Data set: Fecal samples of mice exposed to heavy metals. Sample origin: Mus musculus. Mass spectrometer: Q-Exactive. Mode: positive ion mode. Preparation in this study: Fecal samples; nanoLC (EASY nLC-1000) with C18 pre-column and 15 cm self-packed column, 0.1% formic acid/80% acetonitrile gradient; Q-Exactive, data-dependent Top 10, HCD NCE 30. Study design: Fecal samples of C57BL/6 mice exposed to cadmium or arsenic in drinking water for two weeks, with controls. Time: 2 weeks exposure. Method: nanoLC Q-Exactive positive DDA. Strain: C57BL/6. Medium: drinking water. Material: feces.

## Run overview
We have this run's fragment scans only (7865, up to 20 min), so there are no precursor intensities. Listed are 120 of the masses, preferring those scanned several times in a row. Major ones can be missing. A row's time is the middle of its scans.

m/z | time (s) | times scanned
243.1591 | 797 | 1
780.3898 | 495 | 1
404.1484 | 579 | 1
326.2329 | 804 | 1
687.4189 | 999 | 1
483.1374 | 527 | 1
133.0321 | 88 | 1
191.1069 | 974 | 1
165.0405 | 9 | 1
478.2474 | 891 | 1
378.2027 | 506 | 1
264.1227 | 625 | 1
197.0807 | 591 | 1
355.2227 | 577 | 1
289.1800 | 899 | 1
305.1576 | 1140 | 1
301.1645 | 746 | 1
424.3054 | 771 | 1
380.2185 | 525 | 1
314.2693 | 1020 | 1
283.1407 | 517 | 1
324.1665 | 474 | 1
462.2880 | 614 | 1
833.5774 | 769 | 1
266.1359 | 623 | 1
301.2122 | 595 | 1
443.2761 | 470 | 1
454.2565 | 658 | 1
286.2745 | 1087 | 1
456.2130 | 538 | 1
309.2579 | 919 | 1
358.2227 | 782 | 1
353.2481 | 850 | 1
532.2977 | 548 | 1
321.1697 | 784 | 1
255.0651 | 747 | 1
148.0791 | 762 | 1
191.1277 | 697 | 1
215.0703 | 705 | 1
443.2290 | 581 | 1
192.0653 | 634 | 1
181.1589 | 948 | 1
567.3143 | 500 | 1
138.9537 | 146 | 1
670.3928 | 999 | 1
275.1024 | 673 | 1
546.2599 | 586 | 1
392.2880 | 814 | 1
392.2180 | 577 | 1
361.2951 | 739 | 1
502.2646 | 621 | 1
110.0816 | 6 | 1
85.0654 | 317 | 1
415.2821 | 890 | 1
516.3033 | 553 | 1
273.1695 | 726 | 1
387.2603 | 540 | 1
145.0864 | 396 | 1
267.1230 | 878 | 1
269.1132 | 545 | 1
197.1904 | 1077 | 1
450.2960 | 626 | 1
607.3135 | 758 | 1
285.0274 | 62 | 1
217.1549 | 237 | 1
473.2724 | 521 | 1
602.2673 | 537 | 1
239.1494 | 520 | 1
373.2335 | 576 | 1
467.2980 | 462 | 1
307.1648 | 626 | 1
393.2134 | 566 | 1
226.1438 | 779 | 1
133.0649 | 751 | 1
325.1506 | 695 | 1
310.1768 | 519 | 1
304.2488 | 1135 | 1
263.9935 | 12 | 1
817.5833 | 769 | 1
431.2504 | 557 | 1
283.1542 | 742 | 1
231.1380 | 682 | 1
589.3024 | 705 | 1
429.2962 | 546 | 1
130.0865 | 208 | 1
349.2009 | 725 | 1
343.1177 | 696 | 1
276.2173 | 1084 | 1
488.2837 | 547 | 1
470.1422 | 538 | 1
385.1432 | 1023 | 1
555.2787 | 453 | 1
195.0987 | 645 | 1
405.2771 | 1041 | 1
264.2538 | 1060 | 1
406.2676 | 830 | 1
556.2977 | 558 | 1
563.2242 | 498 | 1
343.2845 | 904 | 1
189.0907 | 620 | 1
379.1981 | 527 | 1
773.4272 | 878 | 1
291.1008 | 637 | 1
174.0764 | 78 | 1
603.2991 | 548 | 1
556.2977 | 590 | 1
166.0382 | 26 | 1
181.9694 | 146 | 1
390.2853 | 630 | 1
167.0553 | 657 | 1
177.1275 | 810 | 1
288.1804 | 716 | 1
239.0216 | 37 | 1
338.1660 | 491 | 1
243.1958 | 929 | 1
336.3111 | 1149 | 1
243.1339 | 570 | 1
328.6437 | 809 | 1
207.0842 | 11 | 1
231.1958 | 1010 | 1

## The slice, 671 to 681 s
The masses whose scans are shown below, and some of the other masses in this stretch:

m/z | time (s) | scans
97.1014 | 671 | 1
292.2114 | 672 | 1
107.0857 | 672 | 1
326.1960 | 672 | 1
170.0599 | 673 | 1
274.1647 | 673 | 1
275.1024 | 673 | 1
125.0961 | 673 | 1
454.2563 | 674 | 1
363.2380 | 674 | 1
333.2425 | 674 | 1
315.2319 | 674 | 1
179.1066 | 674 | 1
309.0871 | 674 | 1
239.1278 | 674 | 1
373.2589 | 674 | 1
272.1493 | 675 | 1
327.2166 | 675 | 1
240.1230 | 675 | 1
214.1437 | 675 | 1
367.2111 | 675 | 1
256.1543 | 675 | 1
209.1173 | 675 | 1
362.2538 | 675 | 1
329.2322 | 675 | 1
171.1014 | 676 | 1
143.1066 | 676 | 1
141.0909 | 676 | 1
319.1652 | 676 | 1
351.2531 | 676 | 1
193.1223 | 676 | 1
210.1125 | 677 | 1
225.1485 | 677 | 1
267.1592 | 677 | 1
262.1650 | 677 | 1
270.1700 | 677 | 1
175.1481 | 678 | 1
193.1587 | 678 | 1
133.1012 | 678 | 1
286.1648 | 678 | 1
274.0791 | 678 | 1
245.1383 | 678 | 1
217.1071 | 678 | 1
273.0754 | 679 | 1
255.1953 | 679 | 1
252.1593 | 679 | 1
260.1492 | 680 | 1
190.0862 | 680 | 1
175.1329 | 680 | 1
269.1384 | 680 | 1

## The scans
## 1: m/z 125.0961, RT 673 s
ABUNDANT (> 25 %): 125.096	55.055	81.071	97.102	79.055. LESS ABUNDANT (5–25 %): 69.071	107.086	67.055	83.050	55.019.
Ion formula C8H13O+; adduct and structure open.
Peaks: 125.096 = C8H13O+ precursor | 107.086 = C8H11+ (loss of H2O) | 97.102 = C7H13+ (loss of CO) | 83.050 = C5H7O+ (loss of C3H6) | 81.071 = C6H9+ (loss of C2H4O) | 79.055 = C6H7+ (loss of C2H6O) | 69.071 = C5H9+ (loss of C3H4O) | 67.055 = C5H7+ (loss of C3H6O) | 55.055 = C4H7+ (loss of C4H6O) | 55.019 = C3H3O+ (loss of C5H10)

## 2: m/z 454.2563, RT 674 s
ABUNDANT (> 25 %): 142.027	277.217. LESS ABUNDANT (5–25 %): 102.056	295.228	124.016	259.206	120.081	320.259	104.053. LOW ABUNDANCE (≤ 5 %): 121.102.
By mass alone: 120.081 C8H10N+, 102.056 C4H8NO2+. No confident formula. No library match.

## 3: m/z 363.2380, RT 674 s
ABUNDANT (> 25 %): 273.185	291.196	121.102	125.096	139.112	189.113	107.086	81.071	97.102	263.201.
Ion C18H35O7+, likely [M+H]+ of C18H34O7; structure open.
Peaks: 291.196 = C18H27O3+ | 273.185 = C18H25O2+ | 263.201 = C17H27O2+ | 189.113 = C9H17O4+ (loss of C9H18O3) | 139.112 = C9H15O+ | 125.096 = C8H13O+ | 121.102 = C9H13+ | 107.086 = C8H11+ | 97.102 = C7H13+ | 81.071 = C6H9+

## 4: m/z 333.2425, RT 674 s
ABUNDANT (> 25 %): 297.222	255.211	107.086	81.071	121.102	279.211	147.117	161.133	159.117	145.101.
Ion C21H33O3+, likely [M+H]+ of C21H32O3; structure open.
Peaks: 297.222 = C21H29O+ (loss of 2 H2O) | 279.211 = C21H27+ (loss of 3 H2O) | 255.211 = C19H27+ (loss of C2H6O3) | 161.133 = C12H17+ (loss of C9H16O3) | 159.117 = C12H15+ (loss of C9H18O3) | 147.117 = C11H15+ (loss of C10H18O3) | 145.101 = C11H13+ (loss of C10H20O3) | 121.102 = C9H13+ | 107.086 = C8H11+ | 81.071 = C6H9+

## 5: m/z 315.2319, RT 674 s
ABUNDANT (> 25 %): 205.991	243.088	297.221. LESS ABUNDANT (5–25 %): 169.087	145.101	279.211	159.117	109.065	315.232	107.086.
Appears at about the same time as scan 4, and the two masses fit one molecule, C21H32O3, as [M+H]+ there and [M+H-H2O]+ here. Going by this scan only: Precursor loses H2O to 297.221, 2 H2O to 279.211. By mass alone: 159.117 C12H15+, 145.101 C11H13+, 109.065 C7H9O+, 107.086 C8H11+. No confident formula. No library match.

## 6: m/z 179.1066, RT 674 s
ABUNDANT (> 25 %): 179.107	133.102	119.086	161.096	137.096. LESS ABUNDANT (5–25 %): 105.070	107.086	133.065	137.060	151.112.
Ion formula C11H15O2+; adduct and structure open.
Peaks: 179.107 = C11H15O2+ precursor | 161.096 = C11H13O+ (loss of H2O) | 151.112 = C10H15O+ (loss of CO) | 137.096 = C9H13O+ (loss of C2H2O) | 137.060 = C8H9O2+ (loss of C3H6) | 133.102 = C10H13+ (loss of CH2O2) | 133.065 = C9H9O+ (loss of C2H6O) | 119.086 = C9H11+ (loss of C2H4O2) | 107.086 = C8H11+ (loss of C3H4O2) | 105.070 = C8H9+ (loss of C3H6O2)

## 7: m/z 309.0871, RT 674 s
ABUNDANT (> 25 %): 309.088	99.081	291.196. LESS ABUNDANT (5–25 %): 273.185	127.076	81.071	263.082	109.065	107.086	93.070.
Precursor loses CH2O2 to 263.082. By mass alone: 109.065 C7H9O+, 107.086 C8H11+, 99.081 C6H11O+, 93.070 C7H9+, 81.071 C6H9+. No confident formula. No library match.

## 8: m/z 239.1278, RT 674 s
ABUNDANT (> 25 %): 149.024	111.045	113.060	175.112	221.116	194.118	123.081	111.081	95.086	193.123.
Precursor loses CH2O2 to 193.123, CH2O2 + H2O to 175.112. By mass alone: 111.081 C7H11O+, 111.045 C6H7O2+, 95.086 C7H11+. No confident formula. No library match.

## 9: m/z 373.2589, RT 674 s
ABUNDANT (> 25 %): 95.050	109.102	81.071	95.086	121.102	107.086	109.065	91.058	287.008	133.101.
Ion C20H37O6+, likely [M+H]+ of C20H36O6; structure open.
Peaks: 133.101 = C10H13+ | 121.102 = C9H13+ | 109.102 = C8H13+ | 109.065 = C7H9O+ | 107.086 = C8H11+ | 95.086 = C7H11+ | 95.050 = C6H7O+ | 81.071 = C6H9+

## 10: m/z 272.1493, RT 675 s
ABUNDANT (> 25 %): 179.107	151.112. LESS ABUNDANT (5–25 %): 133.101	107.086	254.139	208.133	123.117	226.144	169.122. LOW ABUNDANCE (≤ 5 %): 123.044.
Ion formula C13H22NO5+; adduct and structure open.
Peaks: 254.139 = C13H20NO4+ (loss of H2O) | 226.144 = C12H20NO3+ (loss of CH2O2) | 208.133 = C12H18NO2+ (loss of CH2O2 + H2O) | 179.107 = C11H15O2+ (loss of C2H7NO3) | 169.122 = C10H17O2+ (loss of C3H5NO3) | 151.112 = C10H15O+ (loss of C3H7NO4) | 133.101 = C10H13+ (loss of C3H9NO5) | 123.117 = C9H15+ (loss of C4H7NO5) | 123.044 = C7H7O2+ (loss of C6H15NO3) | 107.086 = C8H11+ (loss of C5H11NO5)

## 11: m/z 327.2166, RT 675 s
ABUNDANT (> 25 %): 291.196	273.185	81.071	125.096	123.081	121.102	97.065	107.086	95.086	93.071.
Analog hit: FA 18:2;O3 | [M+H-H2O]+ | delta +15.9949 | +O. Ion formula C18H31O5+. The scaffold is a hypothesis.
Peaks: 291.196 = C18H27O3+ (loss of 2 H2O) | 273.185 = C18H25O2+ (loss of 3 H2O) | 125.096 = C8H13O+ | 123.081 = C8H11O+ | 121.102 = C9H13+ | 107.086 = C8H11+ | 97.065 = C6H9O+ | 95.086 = C7H11+ | 93.071 = C7H9+ | 81.071 = C6H9+

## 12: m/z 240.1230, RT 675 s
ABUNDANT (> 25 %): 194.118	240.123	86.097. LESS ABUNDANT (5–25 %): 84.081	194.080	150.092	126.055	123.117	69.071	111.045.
Ion C12H18NO4+, likely [M+H]+ of C12H17NO4; structure open.
Peaks: 240.123 = C12H18NO4+ precursor | 194.118 = C11H16NO2+ (loss of CH2O2) | 150.092 = C9H12NO+ (loss of C3H6O3) | 126.055 = C6H8NO2+ (loss of C6H10O2) | 123.117 = C9H15+ (loss of C3H3NO4) | 111.045 = C6H7O2+ (loss of C6H11NO2) | 86.097 = C5H12N+ (loss of C7H6O4) | 84.081 = C5H10N+ (loss of C7H8O4) | 69.071 = C5H9+ (loss of C7H9NO4)

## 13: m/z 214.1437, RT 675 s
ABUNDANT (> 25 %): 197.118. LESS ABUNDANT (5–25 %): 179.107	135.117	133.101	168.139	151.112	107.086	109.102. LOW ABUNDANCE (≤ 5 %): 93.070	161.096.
[M+NH4]+ of C11H16O3, probably Loliolide, CC1(C)CC(O)CC2(C)OC(=O)C=C12.
Peaks: 197.118 = C11H17O3+ (loss of NH3) | 179.107 = C11H15O2+ (loss of H2O + NH3) | 168.139 = C10H18NO+ (loss of CH2O2) | 161.096 = C11H13O+ (loss of 2 H2O + NH3) | 151.112 = C10H15O+ (loss of CH5NO2) | 135.117 = C10H15+ (loss of CH5NO3) | 133.101 = C10H13+ | 109.102 = C8H13+ (loss of C3H7NO3) | 107.086 = C8H11+ (loss of C3H9NO3) | 93.070 = C7H9+ (loss of C4H11NO3)
Possible structures for C11H16O3 [M+NH4]+ (probability): Loliolide, CC1(C)CC(O)CC2(C)OC(=O)C=C12, p=74% | 8-hydroxy-5,5-dimethyl-4-oxatricyclo[5.2.1.02,6]decan-3-one, CC1(C)OC(=O)C2C3CC(O)C(C3)C21, p=7% | something else, p=19%

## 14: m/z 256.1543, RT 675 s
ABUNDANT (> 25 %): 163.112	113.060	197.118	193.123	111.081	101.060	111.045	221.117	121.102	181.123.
Ion formula C13H22NO4+; adduct and structure open. This ion alone may not settle the call.
Peaks: 221.117 = C13H17O3+ (loss of H2O + NH3) | 197.118 = C11H17O3+ (loss of C2H5NO) | 193.123 = C12H17O2+ (loss of CH5NO2) | 181.123 = C11H17O2+ (loss of C2H5NO2) | 163.112 = C11H15O+ (loss of C2H7NO3) | 121.102 = C9H13+ (loss of C4H9NO4) | 113.060 = C6H9O2+ (loss of C7H13NO2) | 111.081 = C7H11O+ (loss of C6H11NO3) | 111.045 = C6H7O2+ (loss of C7H15NO2) | 101.060 = C5H9O2+ (loss of C8H13NO2)

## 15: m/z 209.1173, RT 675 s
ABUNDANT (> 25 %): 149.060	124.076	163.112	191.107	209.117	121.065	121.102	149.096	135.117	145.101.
Ion formula C12H17O3+; adduct and structure open.
Peaks: 209.117 = C12H17O3+ precursor | 191.107 = C12H15O2+ (loss of H2O) | 163.112 = C11H15O+ (loss of CH2O2) | 149.096 = C10H13O+ (loss of C2H4O2) | 149.060 = C9H9O2+ (loss of C3H8O) | 145.101 = C11H13+ (loss of CH2O2 + H2O) | 135.117 = C10H15+ (loss of C2H2O3) | 121.102 = C9H13+ (loss of C3H4O3) | 121.065 = C8H9O+ (loss of C4H8O2)

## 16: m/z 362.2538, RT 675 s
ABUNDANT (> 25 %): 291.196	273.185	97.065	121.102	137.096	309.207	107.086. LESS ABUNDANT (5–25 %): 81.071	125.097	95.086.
Ion C18H36NO6+, likely [M+NH4]+ of C18H32O6; structure open.
Peaks: 309.207 = C18H29O4+ (loss of 2 H2O + NH3) | 291.196 = C18H27O3+ | 273.185 = C18H25O2+ | 137.096 = C9H13O+ | 125.097 = C8H13O+ | 121.102 = C9H13+ | 107.086 = C8H11+ | 97.065 = C6H9O+ | 95.086 = C7H11+ | 81.071 = C6H9+
Possible structures for C18H32O6 [M+NH4]+ (probability): delta14-10-PhytoF, CCC(O)C=CC1OC(C(O)CCCCCCCC(=O)O)CC1O, p=13% | delta14-9-PhytoF, CCC(O)C=CC(O)C1CC(O)C(CCCCCCCC(=O)O)O1, p=9% | delta10-13-PhytoF, CCC1OC(C(O)C=CC(O)CCCCCCCC(=O)O)CC1O, p=4% | FA 18:2+4O, CCC(O)C1CC(O)C(C=CC(O)CCCCCCCC(=O)O)O1, p=4% | something else, p=70%

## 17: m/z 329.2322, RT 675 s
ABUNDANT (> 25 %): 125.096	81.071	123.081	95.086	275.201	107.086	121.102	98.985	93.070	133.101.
Precursor loses 3 H2O to 275.201. By mass alone: 121.102 C9H13+, 107.086 C8H11+, 95.086 C7H11+, 93.070 C7H9+, 81.071 C6H9+. No confident formula. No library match.

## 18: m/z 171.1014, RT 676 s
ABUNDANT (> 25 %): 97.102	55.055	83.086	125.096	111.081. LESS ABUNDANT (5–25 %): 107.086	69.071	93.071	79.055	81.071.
Ion formula C9H15O3+; adduct and structure open. Likely class: Lactones.
Peaks: 125.096 = C8H13O+ (loss of CH2O2) | 111.081 = C7H11O+ (loss of C2H4O2) | 107.086 = C8H11+ (loss of CH2O2 + H2O) | 97.102 = C7H13+ (loss of C2H2O3) | 93.071 = C7H9+ (loss of C2H6O3) | 83.086 = C6H11+ (loss of C3H4O3) | 81.071 = C6H9+ (loss of C3H6O3) | 79.055 = C6H7+ (loss of C3H8O3) | 69.071 = C5H9+ (loss of C4H6O3) | 55.055 = C4H7+ (loss of C5H8O3)

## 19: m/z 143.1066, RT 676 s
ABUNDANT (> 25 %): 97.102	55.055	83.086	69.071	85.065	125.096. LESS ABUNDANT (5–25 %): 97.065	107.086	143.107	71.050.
Ion C8H15O2+, likely [M+H]+ of C8H14O2; structure open.
Peaks: 143.107 = C8H15O2+ precursor | 125.096 = C8H13O+ (loss of H2O) | 107.086 = C8H11+ (loss of 2 H2O) | 97.102 = C7H13+ (loss of CH2O2) | 97.065 = C6H9O+ (loss of C2H6O) | 85.065 = C5H9O+ (loss of C3H6O) | 83.086 = C6H11+ (loss of C2H4O2) | 71.050 = C4H7O+ (loss of C4H8O) | 69.071 = C5H9+ (loss of C3H6O2) | 55.055 = C4H7+ (loss of C4H8O2)

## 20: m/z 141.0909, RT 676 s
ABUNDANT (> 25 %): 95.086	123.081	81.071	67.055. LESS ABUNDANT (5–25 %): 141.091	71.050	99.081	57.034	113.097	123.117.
Ion formula C8H13O2+; adduct and structure open.
Peaks: 141.091 = C8H13O2+ precursor | 123.081 = C8H11O+ (loss of H2O) | 113.097 = C7H13O+ (loss of CO) | 99.081 = C6H11O+ (loss of C2H2O) | 95.086 = C7H11+ (loss of CH2O2) | 81.071 = C6H9+ (loss of C2H4O2) | 71.050 = C4H7O+ (loss of C4H6O) | 67.055 = C5H7+ (loss of C3H6O2) | 57.034 = C3H5O+ (loss of C5H8O)

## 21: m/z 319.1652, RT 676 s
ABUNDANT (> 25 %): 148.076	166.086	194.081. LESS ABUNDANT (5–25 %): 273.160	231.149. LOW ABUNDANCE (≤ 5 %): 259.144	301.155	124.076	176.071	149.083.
Ion C17H23N2O4+, likely [M+H]+ of C17H22N2O4; structure open.
Peaks: 273.160 = C16H21N2O2+ (loss of CH2O2) | 259.144 = C15H19N2O2+ (loss of C2H4O2) | 231.149 = C14H19N2O+ (loss of C3H4O3) | 194.081 = C10H12NO3+ (loss of C7H11NO) | 166.086 = C9H12NO2+ (loss of C8H11NO2) | 148.076 = C9H10NO+ (loss of C8H13NO3)

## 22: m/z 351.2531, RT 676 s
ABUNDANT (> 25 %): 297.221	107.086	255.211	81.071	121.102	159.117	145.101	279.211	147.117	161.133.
Ion C21H35O4+, likely [M+H]+ of C21H34O4; structure open.
Peaks: 297.221 = C21H29O+ (loss of 3 H2O) | 279.211 = C21H27+ | 255.211 = C19H27+ | 161.133 = C12H17+ (loss of C9H18O4) | 159.117 = C12H15+ (loss of C9H20O4) | 147.117 = C11H15+ | 145.101 = C11H13+ | 121.102 = C9H13+ | 107.086 = C8H11+ | 81.071 = C6H9+

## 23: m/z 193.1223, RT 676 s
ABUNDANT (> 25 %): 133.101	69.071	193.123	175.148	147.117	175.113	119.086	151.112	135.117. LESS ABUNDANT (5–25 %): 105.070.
Ion formula C12H17O2+; adduct and structure open.
Peaks: 193.123 = C12H17O2+ precursor | 175.113 = C12H15O+ (loss of H2O) | 151.112 = C10H15O+ (loss of C2H2O) | 147.117 = C11H15+ (loss of CH2O2) | 135.117 = C10H15+ (loss of C2H2O2) | 133.101 = C10H13+ (loss of C2H4O2) | 119.086 = C9H11+ (loss of C3H6O2) | 105.070 = C8H9+ (loss of C4H8O2) | 69.071 = C5H9+ (loss of C7H8O2)

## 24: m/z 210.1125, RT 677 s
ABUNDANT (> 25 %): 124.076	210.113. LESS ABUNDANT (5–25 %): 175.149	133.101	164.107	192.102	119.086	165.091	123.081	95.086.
Ion formula C11H16NO3+; adduct and structure open.
Peaks: 210.113 = C11H16NO3+ precursor | 192.102 = C11H14NO2+ (loss of H2O) | 165.091 = C10H13O2+ (loss of CH3NO) | 164.107 = C10H14NO+ (loss of CH2O2) | 133.101 = C10H13+ (loss of CH3NO3) | 124.076 = C7H10NO+ (loss of C4H6O2) | 123.081 = C8H11O+ (loss of C3H5NO2) | 119.086 = C9H11+ (loss of C2H5NO3) | 95.086 = C7H11+ (loss of C4H5NO3)

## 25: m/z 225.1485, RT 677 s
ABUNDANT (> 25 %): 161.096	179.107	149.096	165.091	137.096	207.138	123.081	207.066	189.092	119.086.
Ion formula C13H21O3+; adduct and structure open.
Peaks: 207.138 = C13H19O2+ (loss of H2O) | 179.107 = C11H15O2+ (loss of C2H6O) | 165.091 = C10H13O2+ (loss of C3H8O) | 161.096 = C11H13O+ | 149.096 = C10H13O+ (loss of C3H8O2) | 137.096 = C9H13O+ (loss of C4H8O2) | 123.081 = C8H11O+ (loss of C5H10O2) | 119.086 = C9H11+ (loss of C4H10O3)

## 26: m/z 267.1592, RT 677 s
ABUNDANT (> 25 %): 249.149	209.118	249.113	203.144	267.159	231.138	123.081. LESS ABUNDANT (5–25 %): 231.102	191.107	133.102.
Ion formula C15H23O4+; adduct and structure open.
Peaks: 267.159 = C15H23O4+ precursor | 249.149 = C15H21O3+ (loss of H2O) | 231.138 = C15H19O2+ (loss of 2 H2O) | 209.118 = C12H17O3+ (loss of C3H6O) | 203.144 = C14H19O+ (loss of CH2O2 + H2O) | 191.107 = C12H15O2+ (loss of C3H8O2) | 133.102 = C10H13+ (loss of C5H10O4) | 123.081 = C8H11O+ (loss of C7H12O3)
Possible structures (probability): Dihydroartemisinin, CC1CCC2C(C)C(O)OC3OC4(C)CCC1C32OO4 as [M+H-H2O]+, p=5% | CC1=COC2OC3(C)CCC4C(C)CCC1C24OO3 as [M+H]+, p=5% | something else, p=90%

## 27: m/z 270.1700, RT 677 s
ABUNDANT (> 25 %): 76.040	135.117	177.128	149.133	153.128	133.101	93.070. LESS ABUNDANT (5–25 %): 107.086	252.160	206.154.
Ion C14H24NO4+, likely [M+H]+ of C14H23NO4; structure open. Likely class: Carboxylic acids and derivatives.
Peaks: 252.160 = C14H22NO3+ (loss of H2O) | 206.154 = C13H20NO+ (loss of CH2O2 + H2O) | 177.128 = C12H17O+ (loss of C2H7NO3) | 153.128 = C10H17O+ (loss of C4H7NO3) | 149.133 = C11H17+ (loss of C3H7NO4) | 135.117 = C10H15+ (loss of C4H9NO4) | 133.101 = C10H13+ (loss of C4H11NO4) | 107.086 = C8H11+ (loss of C6H13NO4) | 93.070 = C7H9+ (loss of C7H15NO4) | 76.040 = C2H6NO2+ (loss of C12H18O2)
Possible structures for C14H23NO4 [M+H]+ (probability): CCCCCC1C(=O)CCC1CC(=O)NCC(=O)O (in silico), p=12% | something else, p=88%

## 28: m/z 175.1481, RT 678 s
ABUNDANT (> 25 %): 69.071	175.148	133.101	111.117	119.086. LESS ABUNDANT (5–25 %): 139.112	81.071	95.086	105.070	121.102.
Ion formula C13H19+; adduct and structure open.
Peaks: 175.148 = C13H19+ precursor | 133.101 = C10H13+ (loss of C3H6) | 121.102 = C9H13+ (loss of C4H6) | 119.086 = C9H11+ (loss of C4H8) | 111.117 = C8H15+ (loss of C5H4) | 105.070 = C8H9+ (loss of C5H10) | 95.086 = C7H11+ (loss of C6H8) | 81.071 = C6H9+ (loss of C7H10) | 69.071 = C5H9+ (loss of C8H10)

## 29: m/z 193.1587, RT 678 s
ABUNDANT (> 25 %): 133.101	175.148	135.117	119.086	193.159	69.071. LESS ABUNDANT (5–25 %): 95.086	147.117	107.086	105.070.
Ion C13H21O+, likely [M+H]+ of C13H20O; structure open.
Peaks: 193.159 = C13H21O+ precursor | 175.148 = C13H19+ (loss of H2O) | 147.117 = C11H15+ (loss of C2H6O) | 135.117 = C10H15+ (loss of C3H6O) | 133.101 = C10H13+ (loss of C3H8O) | 119.086 = C9H11+ (loss of C4H10O) | 107.086 = C8H11+ (loss of C5H10O) | 105.070 = C8H9+ (loss of C5H12O) | 95.086 = C7H11+ (loss of C6H10O) | 69.071 = C5H9+ (loss of C8H12O)
Possible structures for C13H20O [M+H]+ (probability): Ionone, CC(=O)C=CC1C(C)=CCCC1(C)C, p=5% | 1-(3-methyl-6-prop-1-en-2-ylcyclohex-2-en-1-yl)propan-2-one, C=C(C)C1CCC(C)=CC1CC(C)=O, p=5% | pseudoionone, CC(=O)C=CC=C(C)CCC=C(C)C, p=4% | something else, p=86%

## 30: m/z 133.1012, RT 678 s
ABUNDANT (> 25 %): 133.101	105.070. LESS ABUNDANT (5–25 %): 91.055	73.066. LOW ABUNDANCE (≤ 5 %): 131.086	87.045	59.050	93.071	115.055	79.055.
Ion formula C10H13+; adduct and structure open.
Peaks: 133.101 = C10H13+ precursor | 105.070 = C8H9+ (loss of C2H4) | 93.071 = C7H9+ (loss of C3H4) | 91.055 = C7H7+ (loss of C3H6) | 79.055 = C6H7+ (loss of C4H6)

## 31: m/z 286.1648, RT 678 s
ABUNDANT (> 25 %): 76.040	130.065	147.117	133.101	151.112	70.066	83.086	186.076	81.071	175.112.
Ion C14H24NO5+, likely [M+H]+ of C14H23NO5; structure open.
Peaks: 186.076 = C8H12NO4+ (loss of C6H12O) | 175.112 = C12H15O+ | 151.112 = C10H15O+ (loss of C4H9NO4) | 147.117 = C11H15+ (loss of C3H9NO5) | 133.101 = C10H13+ (loss of C4H11NO5) | 130.065 = C9H8N+ | 83.086 = C6H11+ | 81.071 = C6H9+ | 76.040 = C2H6NO2+ | 70.066 = C4H8N+

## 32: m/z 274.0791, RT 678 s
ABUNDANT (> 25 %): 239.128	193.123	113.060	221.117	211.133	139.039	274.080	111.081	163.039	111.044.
No confident formula. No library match.

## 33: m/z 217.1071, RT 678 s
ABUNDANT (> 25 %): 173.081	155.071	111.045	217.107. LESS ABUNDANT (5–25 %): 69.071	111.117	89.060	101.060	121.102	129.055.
Ion C10H17O5+, likely [M+H]+ of C10H16O5; structure open.
Peaks: 217.107 = C10H17O5+ precursor | 173.081 = C8H13O4+ (loss of C2H4O) | 155.071 = C8H11O3+ (loss of C2H6O2) | 129.055 = C6H9O3+ (loss of C4H8O2) | 121.102 = C9H13+ (loss of CH4O5) | 111.117 = C8H15+ (loss of C2H2O5) | 111.045 = C6H7O2+ (loss of C4H10O3) | 101.060 = C5H9O2+ (loss of C5H8O3) | 89.060 = C4H9O2+ (loss of C6H8O3) | 69.071 = C5H9+ (loss of C5H8O5)

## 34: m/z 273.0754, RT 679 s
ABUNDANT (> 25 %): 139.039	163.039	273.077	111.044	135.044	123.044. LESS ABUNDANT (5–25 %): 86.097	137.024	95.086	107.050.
By mass alone: 111.044 C6H7O2+, 107.050 C7H7O+, 95.086 C7H11+, 86.097 C5H12N+. Possible markers: 86.097 (leucine or isoleucine immonium). No confident formula. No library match.

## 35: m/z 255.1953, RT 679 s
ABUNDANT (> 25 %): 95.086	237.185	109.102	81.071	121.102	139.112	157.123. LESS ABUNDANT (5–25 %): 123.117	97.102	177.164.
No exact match. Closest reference: FA 14:1 ([M+H-H2O]+ 209.1900), shifted by +46.0055 (+CH2O2). Ion formula C15H27O3+. The link is tentative.
Peaks: 237.185 = C15H25O2+ (loss of H2O) | 157.123 = C9H17O2+ (loss of C6H10O) | 139.112 = C9H15O+ (loss of C6H12O2) | 123.117 = C9H15+ (loss of C6H12O3) | 121.102 = C9H13+ (loss of C6H14O3) | 109.102 = C8H13+ (loss of C7H14O3) | 97.102 = C7H13+ (loss of C8H14O3) | 95.086 = C7H11+ (loss of C8H16O3) | 81.071 = C6H9+ (loss of C9H18O3)

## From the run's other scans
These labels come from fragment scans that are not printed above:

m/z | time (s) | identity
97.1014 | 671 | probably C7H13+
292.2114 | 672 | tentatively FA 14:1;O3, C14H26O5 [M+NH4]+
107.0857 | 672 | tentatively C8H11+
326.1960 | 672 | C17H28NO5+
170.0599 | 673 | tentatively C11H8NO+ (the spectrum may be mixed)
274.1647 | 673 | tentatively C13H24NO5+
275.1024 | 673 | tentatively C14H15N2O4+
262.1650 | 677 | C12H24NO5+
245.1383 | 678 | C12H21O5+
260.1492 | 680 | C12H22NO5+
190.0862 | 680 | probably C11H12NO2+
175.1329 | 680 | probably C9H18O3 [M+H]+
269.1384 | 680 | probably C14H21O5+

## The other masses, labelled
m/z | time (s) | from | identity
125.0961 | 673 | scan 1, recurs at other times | C8H13O+ (perhaps background, or a peak's tail)
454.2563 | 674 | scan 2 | no label
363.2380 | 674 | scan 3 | probably C18H34O7 [M+H]+
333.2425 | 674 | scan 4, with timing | probably [M+H-H2O]+ of the molecule that gives 351.2531 (C21H34O4)
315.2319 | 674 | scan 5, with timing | probably [M+H-2H2O]+ of the molecule that gives 351.2531 (C21H34O4)
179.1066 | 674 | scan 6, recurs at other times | C11H15O2+ (perhaps background, or a peak's tail)
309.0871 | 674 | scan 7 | no label
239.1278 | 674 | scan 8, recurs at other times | no label (perhaps background, or a peak's tail)
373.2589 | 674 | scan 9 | probably C20H36O6 [M+H]+
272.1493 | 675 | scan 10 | C13H22NO5+
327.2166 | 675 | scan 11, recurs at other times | C18H31O5+ (perhaps background, or a peak's tail)
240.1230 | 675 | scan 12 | probably C12H17NO4 [M+H]+
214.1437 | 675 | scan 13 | likely Loliolide, C11H16O3 [M+NH4]+
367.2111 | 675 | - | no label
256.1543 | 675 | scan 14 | probably C13H22NO4+
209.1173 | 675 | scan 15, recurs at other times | C12H17O3+ (perhaps background, or a peak's tail)
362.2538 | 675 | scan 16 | probably C18H32O6 [M+NH4]+
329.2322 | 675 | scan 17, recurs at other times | no label (perhaps background, or a peak's tail)
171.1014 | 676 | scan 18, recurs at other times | C9H15O3+ (perhaps background, or a peak's tail)
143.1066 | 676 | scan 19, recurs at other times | probably C8H14O2 [M+H]+ (perhaps background, or a peak's tail)
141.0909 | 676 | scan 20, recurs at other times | C8H13O2+ (perhaps background, or a peak's tail)
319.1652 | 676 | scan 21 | probably C17H22N2O4 [M+H]+
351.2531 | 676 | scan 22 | probably C21H34O4 [M+H]+
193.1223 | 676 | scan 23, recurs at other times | C12H17O2+ (perhaps background, or a peak's tail)
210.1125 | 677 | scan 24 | C11H16NO3+
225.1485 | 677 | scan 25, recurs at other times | C13H21O3+ (perhaps background, or a peak's tail)
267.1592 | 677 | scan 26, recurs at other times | C15H23O4+ (perhaps background, or a peak's tail)
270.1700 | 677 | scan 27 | probably C14H23NO4 [M+H]+
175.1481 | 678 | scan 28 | C13H19+
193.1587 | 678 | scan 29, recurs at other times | probably C13H20O [M+H]+ (perhaps background, or a peak's tail)
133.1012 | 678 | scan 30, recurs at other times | C10H13+ (perhaps background, or a peak's tail)
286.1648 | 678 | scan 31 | probably C14H23NO5 [M+H]+
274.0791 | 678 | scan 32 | no label
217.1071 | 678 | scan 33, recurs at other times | probably C10H16O5 [M+H]+ (perhaps background, or a peak's tail)
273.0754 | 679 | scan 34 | no label
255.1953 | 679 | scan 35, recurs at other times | C15H27O3+ (perhaps background, or a peak's tail)
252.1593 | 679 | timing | probably [M+H-H2O]+ of the molecule that gives 270.1700 (C14H23NO4)

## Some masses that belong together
- At 676 s, 3 masses probably come from one molecule, C21H34O4: 351.2531 [M+H]+, 333.2425 [M+H-H2O]+ and 315.2319 [M+H-2H2O]+.
- At 677 s, 2 masses probably come from one molecule, C14H23NO4: 270.1700 [M+H]+ and 252.1593 [M+H-H2O]+.